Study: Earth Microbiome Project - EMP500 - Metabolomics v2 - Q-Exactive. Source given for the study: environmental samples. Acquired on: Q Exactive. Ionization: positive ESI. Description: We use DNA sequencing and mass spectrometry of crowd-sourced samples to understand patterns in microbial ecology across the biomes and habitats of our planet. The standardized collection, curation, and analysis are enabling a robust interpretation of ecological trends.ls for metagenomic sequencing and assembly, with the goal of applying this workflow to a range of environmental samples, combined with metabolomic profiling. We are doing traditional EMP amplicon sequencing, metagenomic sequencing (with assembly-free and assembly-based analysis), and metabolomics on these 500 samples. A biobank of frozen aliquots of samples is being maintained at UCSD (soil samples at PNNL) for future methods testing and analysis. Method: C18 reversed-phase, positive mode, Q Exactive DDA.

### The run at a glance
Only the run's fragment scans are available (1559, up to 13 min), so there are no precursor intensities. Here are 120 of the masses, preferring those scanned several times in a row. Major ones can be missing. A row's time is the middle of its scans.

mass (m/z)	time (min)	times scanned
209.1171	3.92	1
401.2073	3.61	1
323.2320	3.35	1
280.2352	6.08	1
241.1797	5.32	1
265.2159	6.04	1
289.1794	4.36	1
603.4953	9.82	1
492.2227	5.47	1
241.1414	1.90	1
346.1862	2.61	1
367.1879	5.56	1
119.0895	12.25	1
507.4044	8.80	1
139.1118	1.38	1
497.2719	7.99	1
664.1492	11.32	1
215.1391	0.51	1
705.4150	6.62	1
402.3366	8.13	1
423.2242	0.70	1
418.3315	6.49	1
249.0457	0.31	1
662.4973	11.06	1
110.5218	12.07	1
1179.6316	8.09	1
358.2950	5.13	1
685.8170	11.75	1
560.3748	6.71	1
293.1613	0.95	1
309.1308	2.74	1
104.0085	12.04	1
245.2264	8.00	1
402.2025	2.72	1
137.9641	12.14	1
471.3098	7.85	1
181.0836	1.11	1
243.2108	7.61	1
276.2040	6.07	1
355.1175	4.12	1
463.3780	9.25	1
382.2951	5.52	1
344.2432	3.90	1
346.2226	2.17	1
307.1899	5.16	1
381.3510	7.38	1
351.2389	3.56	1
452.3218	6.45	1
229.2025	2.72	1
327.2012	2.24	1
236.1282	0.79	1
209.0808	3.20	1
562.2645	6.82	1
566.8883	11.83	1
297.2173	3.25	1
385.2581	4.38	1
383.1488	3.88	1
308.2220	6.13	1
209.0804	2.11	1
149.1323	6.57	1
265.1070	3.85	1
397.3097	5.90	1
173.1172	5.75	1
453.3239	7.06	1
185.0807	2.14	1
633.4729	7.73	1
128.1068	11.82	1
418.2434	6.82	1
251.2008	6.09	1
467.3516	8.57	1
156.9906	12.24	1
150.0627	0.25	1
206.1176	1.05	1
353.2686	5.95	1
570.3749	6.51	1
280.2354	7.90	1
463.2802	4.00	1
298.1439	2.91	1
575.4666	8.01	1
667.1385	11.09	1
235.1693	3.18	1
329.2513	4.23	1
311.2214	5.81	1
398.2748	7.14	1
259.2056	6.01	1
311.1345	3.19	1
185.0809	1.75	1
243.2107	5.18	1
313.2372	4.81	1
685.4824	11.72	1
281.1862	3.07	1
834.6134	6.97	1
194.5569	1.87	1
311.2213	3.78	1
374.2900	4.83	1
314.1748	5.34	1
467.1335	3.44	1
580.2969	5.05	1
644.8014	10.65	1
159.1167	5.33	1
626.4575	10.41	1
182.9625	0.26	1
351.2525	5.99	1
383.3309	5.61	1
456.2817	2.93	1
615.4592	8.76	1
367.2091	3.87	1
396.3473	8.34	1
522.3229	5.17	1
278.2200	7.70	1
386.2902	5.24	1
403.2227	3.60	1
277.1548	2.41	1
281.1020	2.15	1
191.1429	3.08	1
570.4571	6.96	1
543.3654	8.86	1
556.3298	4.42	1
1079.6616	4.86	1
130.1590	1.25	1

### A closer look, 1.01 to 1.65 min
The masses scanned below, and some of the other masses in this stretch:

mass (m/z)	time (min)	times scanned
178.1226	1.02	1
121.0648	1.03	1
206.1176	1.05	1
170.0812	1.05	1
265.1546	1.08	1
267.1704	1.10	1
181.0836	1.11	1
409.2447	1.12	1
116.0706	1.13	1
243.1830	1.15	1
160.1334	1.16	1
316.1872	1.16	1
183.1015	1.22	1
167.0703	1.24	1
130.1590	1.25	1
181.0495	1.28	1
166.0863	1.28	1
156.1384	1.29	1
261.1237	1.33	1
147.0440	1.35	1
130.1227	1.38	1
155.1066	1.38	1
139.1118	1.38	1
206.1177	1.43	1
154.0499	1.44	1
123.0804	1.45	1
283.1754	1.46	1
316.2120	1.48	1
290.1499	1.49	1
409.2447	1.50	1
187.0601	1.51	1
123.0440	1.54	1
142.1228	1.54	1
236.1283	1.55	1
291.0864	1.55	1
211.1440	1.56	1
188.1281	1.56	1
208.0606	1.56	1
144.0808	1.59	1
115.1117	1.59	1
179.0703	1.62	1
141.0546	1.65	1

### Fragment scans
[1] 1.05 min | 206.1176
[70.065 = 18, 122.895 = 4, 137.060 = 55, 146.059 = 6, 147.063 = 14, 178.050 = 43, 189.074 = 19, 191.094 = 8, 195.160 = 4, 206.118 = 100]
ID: Ion formula C12H16NO2+; adduct and structure open. This scan alone may not settle the call. Estimated probability 0.98.
Peak assignments:
m/z 70.065 C4H8N+ (loss of C8H8O2)
m/z 137.060 C8H9O2+ (loss of C4H7N)
m/z 191.094 C11H13NO2+•
m/z 206.118 C12H16NO2+ precursor

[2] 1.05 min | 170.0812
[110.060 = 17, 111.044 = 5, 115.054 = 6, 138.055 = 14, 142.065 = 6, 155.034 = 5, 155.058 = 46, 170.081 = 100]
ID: Ion C8H12NO3+, likely [M+H]+ of C8H11NO3; structure open. Estimated probability 0.88.
Peak assignments:
m/z 110.060 C6H8NO+ (loss of C2H4O2)
m/z 111.044 C6H7O2+ (loss of C2H5NO)
m/z 138.055 C7H8NO2+ (loss of CH4O)
m/z 155.058 C7H9NO3+•
m/z 170.081 C8H12NO3+ precursor

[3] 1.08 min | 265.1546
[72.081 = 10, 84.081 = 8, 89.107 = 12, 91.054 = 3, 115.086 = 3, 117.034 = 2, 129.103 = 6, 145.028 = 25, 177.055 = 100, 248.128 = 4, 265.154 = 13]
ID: C14H20N2O3, seen as [M+H]+. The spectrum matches Feruloylputrescine, C(=CC(=O)NCCCCN)c1ccc(O)c(OC)c1 (MSI level 2). Compound class: Phenylpropanoids and polyketides / Cinnamic acids and derivatives.
Peak assignments:
m/z 72.081 C4H10N+ (*CCCCN)
m/z 89.107 C4H13N2+ (*NCCCCN)
m/z 115.086 C5H11N2O+ (*C(=O)NCCCCN)
m/z 117.034 C8H5O+ (loss of C6H16N2O2)
m/z 145.028 C9H5O2+
m/z 177.055 C10H9O3+ feruloyl acylium
m/z 248.128 C14H18NO3+ (loss of NH3)
m/z 265.154 C14H21N2O3+ precursor

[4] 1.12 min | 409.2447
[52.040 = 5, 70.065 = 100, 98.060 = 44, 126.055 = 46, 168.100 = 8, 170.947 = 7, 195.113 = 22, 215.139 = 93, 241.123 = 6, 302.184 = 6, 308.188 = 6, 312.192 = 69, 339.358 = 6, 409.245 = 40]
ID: Ion C20H33N4O5+, likely [M+H]+ of C20H32N4O5; structure open. Estimated probability 0.98. Likely class: Polypeptides.
Peak assignments:
m/z 70.065 C4H8N+
m/z 98.060 C5H8NO+
m/z 126.055 C6H8NO2+
m/z 195.113 C10H15N2O2+
m/z 215.139 C10H19N2O3+ (loss of C10H14N2O2)
m/z 312.192 C15H26N3O4+ (loss of C5H7NO)
m/z 409.245 C20H33N4O5+ precursor
Chance of each structure for C20H32N4O5 [M+H]+:
CC(C)C(NC(=O)C1CCCN1C(=O)C1CCCN1C(=O)C1CCCN1)C(=O)O (in silico) (0.22)
something else (0.78)

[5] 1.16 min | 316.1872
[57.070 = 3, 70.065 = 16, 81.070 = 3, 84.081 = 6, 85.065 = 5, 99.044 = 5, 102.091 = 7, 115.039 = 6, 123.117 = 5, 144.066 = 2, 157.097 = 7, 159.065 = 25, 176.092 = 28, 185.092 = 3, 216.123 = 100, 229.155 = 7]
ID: Ion C14H26N3O5+, likely [M+H]+ of C14H25N3O5; structure open. Estimated probability 0.90.
Peak assignments:
m/z 70.065 C4H8N+
m/z 84.081 C5H10N+
m/z 85.065 C5H9O+
m/z 99.044 C5H7O2+
m/z 102.091 C5H12NO+
m/z 115.039 C5H7O3+
m/z 123.117 C9H15+ (loss of C5H11N3O5)
m/z 157.097 C7H13N2O2+ (loss of C7H13NO3)
m/z 159.065 C7H11O4+ (loss of C7H15N3O)
m/z 176.092 C7H14NO4+ (loss of C7H12N2O)
m/z 216.123 C10H18NO4+ (loss of C4H8N2O)
m/z 229.155 C11H21N2O3+ (loss of C3H5NO2)
Chance of each structure for C14H25N3O5 [M+H]+:
Ser-Pro-Ile, CCC(C)C(NC(=O)C1CCCN1C(=O)C(N)CO)C(=O)O (0.18)
Ser-Pro-Leu, CC(C)CC(NC(=O)C1CCCN1C(=O)C(N)CO)C(=O)O (0.06)
something else (0.76)

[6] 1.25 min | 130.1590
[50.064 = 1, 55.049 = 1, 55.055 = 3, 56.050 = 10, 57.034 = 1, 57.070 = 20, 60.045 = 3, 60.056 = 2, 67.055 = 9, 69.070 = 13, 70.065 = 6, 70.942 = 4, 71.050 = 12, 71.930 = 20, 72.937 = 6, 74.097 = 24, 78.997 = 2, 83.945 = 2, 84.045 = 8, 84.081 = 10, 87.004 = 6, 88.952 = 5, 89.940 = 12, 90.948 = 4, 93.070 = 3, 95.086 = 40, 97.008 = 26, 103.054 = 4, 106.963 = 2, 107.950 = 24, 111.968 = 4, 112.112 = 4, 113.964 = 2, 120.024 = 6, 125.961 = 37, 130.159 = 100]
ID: Tentative composition C8H20N+.

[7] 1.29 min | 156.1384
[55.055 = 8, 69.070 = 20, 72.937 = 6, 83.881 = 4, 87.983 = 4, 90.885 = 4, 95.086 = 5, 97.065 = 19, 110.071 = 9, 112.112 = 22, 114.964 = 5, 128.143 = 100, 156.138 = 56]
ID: Ion formula C9H18NO+; adduct and structure open. Estimated probability 0.99.
Peak assignments:
m/z 55.055 C4H7+ (loss of C5H11NO)
m/z 69.070 C5H9+ (loss of C4H9NO)
m/z 95.086 C7H11+ (loss of C2H7NO)
m/z 97.065 C6H9O+ (loss of C3H9N)
m/z 112.112 C7H14N+ (loss of C2H4O)
m/z 128.143 C8H18N+ (loss of CO)
m/z 156.138 C9H18NO+ precursor

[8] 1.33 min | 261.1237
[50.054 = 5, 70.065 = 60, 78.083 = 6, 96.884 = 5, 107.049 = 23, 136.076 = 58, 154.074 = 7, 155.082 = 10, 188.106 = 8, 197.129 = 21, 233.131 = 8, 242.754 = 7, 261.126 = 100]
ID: Level 3: C14H16N2O3 | [M+H]+ | cyclo(tyrosyl-prolyl) or isomer | O=C1C(Cc2ccc(O)cc2)N=C(O)C2CCCN12. Compound class: Carboxylic acids and derivatives.
Peak assignments:
m/z 70.065 C4H8N+ (loss of C10H9NO3)
m/z 107.049 C7H7O+ (loss of C7H10N2O2)
m/z 136.076 C8H10NO+ (loss of C6H7NO2)
m/z 154.074 C7H10N2O2+•
m/z 155.082 C7H11N2O2+ (loss of C7H6O)
m/z 261.126 C14H17N2O3+ precursor

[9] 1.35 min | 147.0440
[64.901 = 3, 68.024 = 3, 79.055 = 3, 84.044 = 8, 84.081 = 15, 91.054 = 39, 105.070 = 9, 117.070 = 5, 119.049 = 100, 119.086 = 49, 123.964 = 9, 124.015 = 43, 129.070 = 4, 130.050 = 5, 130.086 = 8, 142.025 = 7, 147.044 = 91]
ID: Losses from the precursor: CO to 119.049. Small ions: 91.054 C7H7+, 84.081 C5H10N+, 84.044 C4H6NO+.

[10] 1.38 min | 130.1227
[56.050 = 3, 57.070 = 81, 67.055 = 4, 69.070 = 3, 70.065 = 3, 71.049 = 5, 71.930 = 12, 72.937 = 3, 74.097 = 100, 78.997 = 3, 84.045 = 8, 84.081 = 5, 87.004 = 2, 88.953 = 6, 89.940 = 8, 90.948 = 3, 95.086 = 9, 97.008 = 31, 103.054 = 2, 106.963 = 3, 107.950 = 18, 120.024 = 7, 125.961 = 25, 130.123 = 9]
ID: Ion formula C7H16NO+; adduct and structure open. Estimated probability 0.99.
Peak assignments:
m/z 57.070 C4H9+ (loss of C3H7NO)
m/z 71.049 C4H7O+ (loss of C3H9N)
m/z 74.097 C4H12N+ (loss of C3H4O)
m/z 84.081 C5H10N+ (loss of C2H6O)
m/z 95.086 C7H11+ (loss of H2O + NH3)
m/z 130.123 C7H16NO+ precursor

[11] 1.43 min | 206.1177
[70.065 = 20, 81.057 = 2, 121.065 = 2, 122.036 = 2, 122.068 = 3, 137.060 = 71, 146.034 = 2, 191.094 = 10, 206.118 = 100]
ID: Ion formula C12H16NO2+; adduct and structure open. Estimated probability 0.92.
Peak assignments:
m/z 70.065 C4H8N+ (loss of C8H8O2)
m/z 137.060 C8H9O2+ (loss of C4H7N)
m/z 191.094 C11H13NO2+•
m/z 206.118 C12H16NO2+ precursor

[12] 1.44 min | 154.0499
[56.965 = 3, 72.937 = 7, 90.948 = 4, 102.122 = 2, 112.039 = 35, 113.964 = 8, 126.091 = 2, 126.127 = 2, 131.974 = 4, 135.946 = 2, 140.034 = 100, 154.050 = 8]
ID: Ion C7H8NO3+, likely [M+H]+ of C7H7NO3; structure open. Estimated probability 0.94.
Peak assignments:
m/z 112.039 C5H6NO2+ (loss of C2H2O)
m/z 140.034 C6H6NO3+ (loss of CH2)
m/z 154.050 C7H8NO3+ precursor

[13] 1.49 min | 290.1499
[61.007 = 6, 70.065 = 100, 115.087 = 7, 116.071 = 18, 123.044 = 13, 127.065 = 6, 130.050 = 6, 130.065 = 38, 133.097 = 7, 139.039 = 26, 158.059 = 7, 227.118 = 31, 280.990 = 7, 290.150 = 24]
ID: Ion C15H20N3O3+, likely [M+H]+ of C15H19N3O3; structure open. Estimated probability 0.97. Likely class: Carboxylic acids and derivatives.
Peak assignments:
m/z 70.065 C4H8N+
m/z 115.087 C5H11N2O+ (loss of C10H9NO2)
m/z 116.071 C5H10NO2+ (loss of C10H10N2O)
m/z 123.044 C7H7O2+ (loss of C8H13N3O)
m/z 130.050 C5H8NO3+ (loss of C10H12N2)
m/z 130.065 C9H8N+ (loss of C6H12N2O3)
m/z 133.097 C5H13N2O2+ (loss of C10H7NO)
m/z 139.039 C7H7O3+ (loss of C8H13N3)
m/z 158.059 C10H8NO+ (loss of C5H12N2O2)
m/z 227.118 C14H15N2O+ (loss of CH5NO2)
m/z 290.150 C15H20N3O3+ precursor
Chance of each structure for C15H19N3O3 [M+H]+:
2-amino-5-[[2-(1H-indol-3-yl)acetyl]amino]pentanoic acid, NC(CCCNC(=O)Cc1c[nH]c2ccccc12)C(=O)O (in silico) (0.20)
something else (0.80)

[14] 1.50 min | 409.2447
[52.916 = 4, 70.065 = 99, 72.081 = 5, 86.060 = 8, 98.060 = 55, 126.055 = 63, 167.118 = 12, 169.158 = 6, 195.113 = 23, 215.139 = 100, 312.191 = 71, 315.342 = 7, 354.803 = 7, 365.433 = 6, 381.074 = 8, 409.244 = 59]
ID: Ion C20H33N4O5+, likely [M+H]+ of C20H32N4O5; structure open. Estimated probability 0.99. Likely class: Polypeptides.
Peak assignments:
m/z 70.065 C4H8N+
m/z 72.081 C4H10N+
m/z 86.060 C4H8NO+
m/z 98.060 C5H8NO+
m/z 126.055 C6H8NO2+
m/z 167.118 C9H15N2O+
m/z 195.113 C10H15N2O2+
m/z 215.139 C10H19N2O3+ (loss of C10H14N2O2)
m/z 312.191 C15H26N3O4+ (loss of C5H7NO)
m/z 409.244 C20H33N4O5+ precursor
Chance of each structure for C20H32N4O5 [M+H]+:
CC(C)C(NC(=O)C1CCCN1C(=O)C1CCCN1C(=O)C1CCCN1)C(=O)O (in silico) (0.22)
something else (0.78)

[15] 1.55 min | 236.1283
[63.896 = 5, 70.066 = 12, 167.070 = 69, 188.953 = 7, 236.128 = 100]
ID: Ion formula C13H18NO3+; adduct and structure open. Estimated probability 0.99.
Peak assignments:
m/z 70.066 C4H8N+ (loss of C9H10O3)
m/z 167.070 C9H11O3+ (loss of C4H7N)
m/z 236.128 C13H18NO3+ precursor

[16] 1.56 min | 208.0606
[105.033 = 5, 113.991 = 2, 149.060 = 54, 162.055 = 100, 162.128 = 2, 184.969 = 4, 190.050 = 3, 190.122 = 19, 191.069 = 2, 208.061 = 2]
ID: Ion C10H10NO4+, likely [M+H]+ of C10H9NO4; structure open. Estimated probability 0.76.
Peak assignments:
m/z 105.033 C7H5O+ (loss of C3H5NO3)
m/z 149.060 C9H9O2+ (loss of CHNO2)
m/z 162.055 C9H8NO2+ (loss of CH2O2)
m/z 208.061 C10H10NO4+ precursor

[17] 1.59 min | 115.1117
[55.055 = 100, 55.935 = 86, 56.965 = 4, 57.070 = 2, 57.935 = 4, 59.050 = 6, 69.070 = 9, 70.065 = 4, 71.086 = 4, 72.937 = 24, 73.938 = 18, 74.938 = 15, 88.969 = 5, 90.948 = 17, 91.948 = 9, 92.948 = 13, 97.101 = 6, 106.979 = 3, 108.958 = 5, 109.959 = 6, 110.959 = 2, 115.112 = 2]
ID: Ion formula C7H15O+; adduct and structure open. May be an in-source fragment. Much of the strong signal is not assigned to this ion.

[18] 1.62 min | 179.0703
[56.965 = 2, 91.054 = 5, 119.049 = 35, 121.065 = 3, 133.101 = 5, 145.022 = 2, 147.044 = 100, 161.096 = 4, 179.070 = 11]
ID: Ion formula C10H11O3+; adduct and structure open. Estimated probability 1.00. Likely class: Cinnamic acids and derivatives.
Peak assignments:
m/z 91.054 C7H7+ (loss of C3H4O3)
m/z 119.049 C8H7O+ (loss of C2H4O2)
m/z 147.044 C9H7O2+ (loss of CH4O)
m/z 179.070 C10H11O3+ precursor

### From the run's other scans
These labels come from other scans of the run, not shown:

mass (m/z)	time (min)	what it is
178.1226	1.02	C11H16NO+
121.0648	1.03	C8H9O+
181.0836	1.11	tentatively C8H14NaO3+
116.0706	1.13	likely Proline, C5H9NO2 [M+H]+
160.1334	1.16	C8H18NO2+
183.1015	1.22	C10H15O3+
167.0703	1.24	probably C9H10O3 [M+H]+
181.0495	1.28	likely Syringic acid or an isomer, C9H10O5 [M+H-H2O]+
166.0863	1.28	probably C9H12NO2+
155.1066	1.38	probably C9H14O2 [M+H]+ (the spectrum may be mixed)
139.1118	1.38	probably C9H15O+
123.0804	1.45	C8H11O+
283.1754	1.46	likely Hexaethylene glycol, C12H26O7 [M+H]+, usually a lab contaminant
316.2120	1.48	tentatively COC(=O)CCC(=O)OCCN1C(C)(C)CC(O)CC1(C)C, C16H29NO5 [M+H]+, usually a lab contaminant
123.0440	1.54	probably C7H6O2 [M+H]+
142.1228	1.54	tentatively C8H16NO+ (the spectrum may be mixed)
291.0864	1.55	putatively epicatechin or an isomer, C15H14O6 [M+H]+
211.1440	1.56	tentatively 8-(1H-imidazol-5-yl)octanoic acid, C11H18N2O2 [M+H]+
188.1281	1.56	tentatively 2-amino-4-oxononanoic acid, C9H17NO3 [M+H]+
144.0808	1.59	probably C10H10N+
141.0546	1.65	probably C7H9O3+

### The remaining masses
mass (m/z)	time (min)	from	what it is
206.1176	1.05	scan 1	probably C12H16NO2+
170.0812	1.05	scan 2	probably C8H11NO3 [M+H]+
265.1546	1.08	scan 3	putatively Feruloylputrescine, C14H20N2O3 [M+H]+
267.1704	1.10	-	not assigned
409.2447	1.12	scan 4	probably C20H32N4O5 [M+H]+
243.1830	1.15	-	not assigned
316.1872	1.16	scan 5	probably C14H25N3O5 [M+H]+
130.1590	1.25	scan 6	tentatively C8H20N+
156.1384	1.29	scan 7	C9H18NO+
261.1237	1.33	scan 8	tentatively cyclo(tyrosyl-prolyl) or an isomer, C14H16N2O3 [M+H]+
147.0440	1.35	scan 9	not assigned
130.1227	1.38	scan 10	C7H16NO+
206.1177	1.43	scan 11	C12H16NO2+
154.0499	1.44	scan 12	probably C7H7NO3 [M+H]+
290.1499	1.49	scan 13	probably C15H19N3O3 [M+H]+
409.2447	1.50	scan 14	probably C20H32N4O5 [M+H]+
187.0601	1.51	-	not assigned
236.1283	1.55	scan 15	C13H18NO3+
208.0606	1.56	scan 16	probably C10H9NO4 [M+H]+
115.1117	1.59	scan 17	probably C7H15O+ (the spectrum may be mixed)
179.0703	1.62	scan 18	C10H11O3+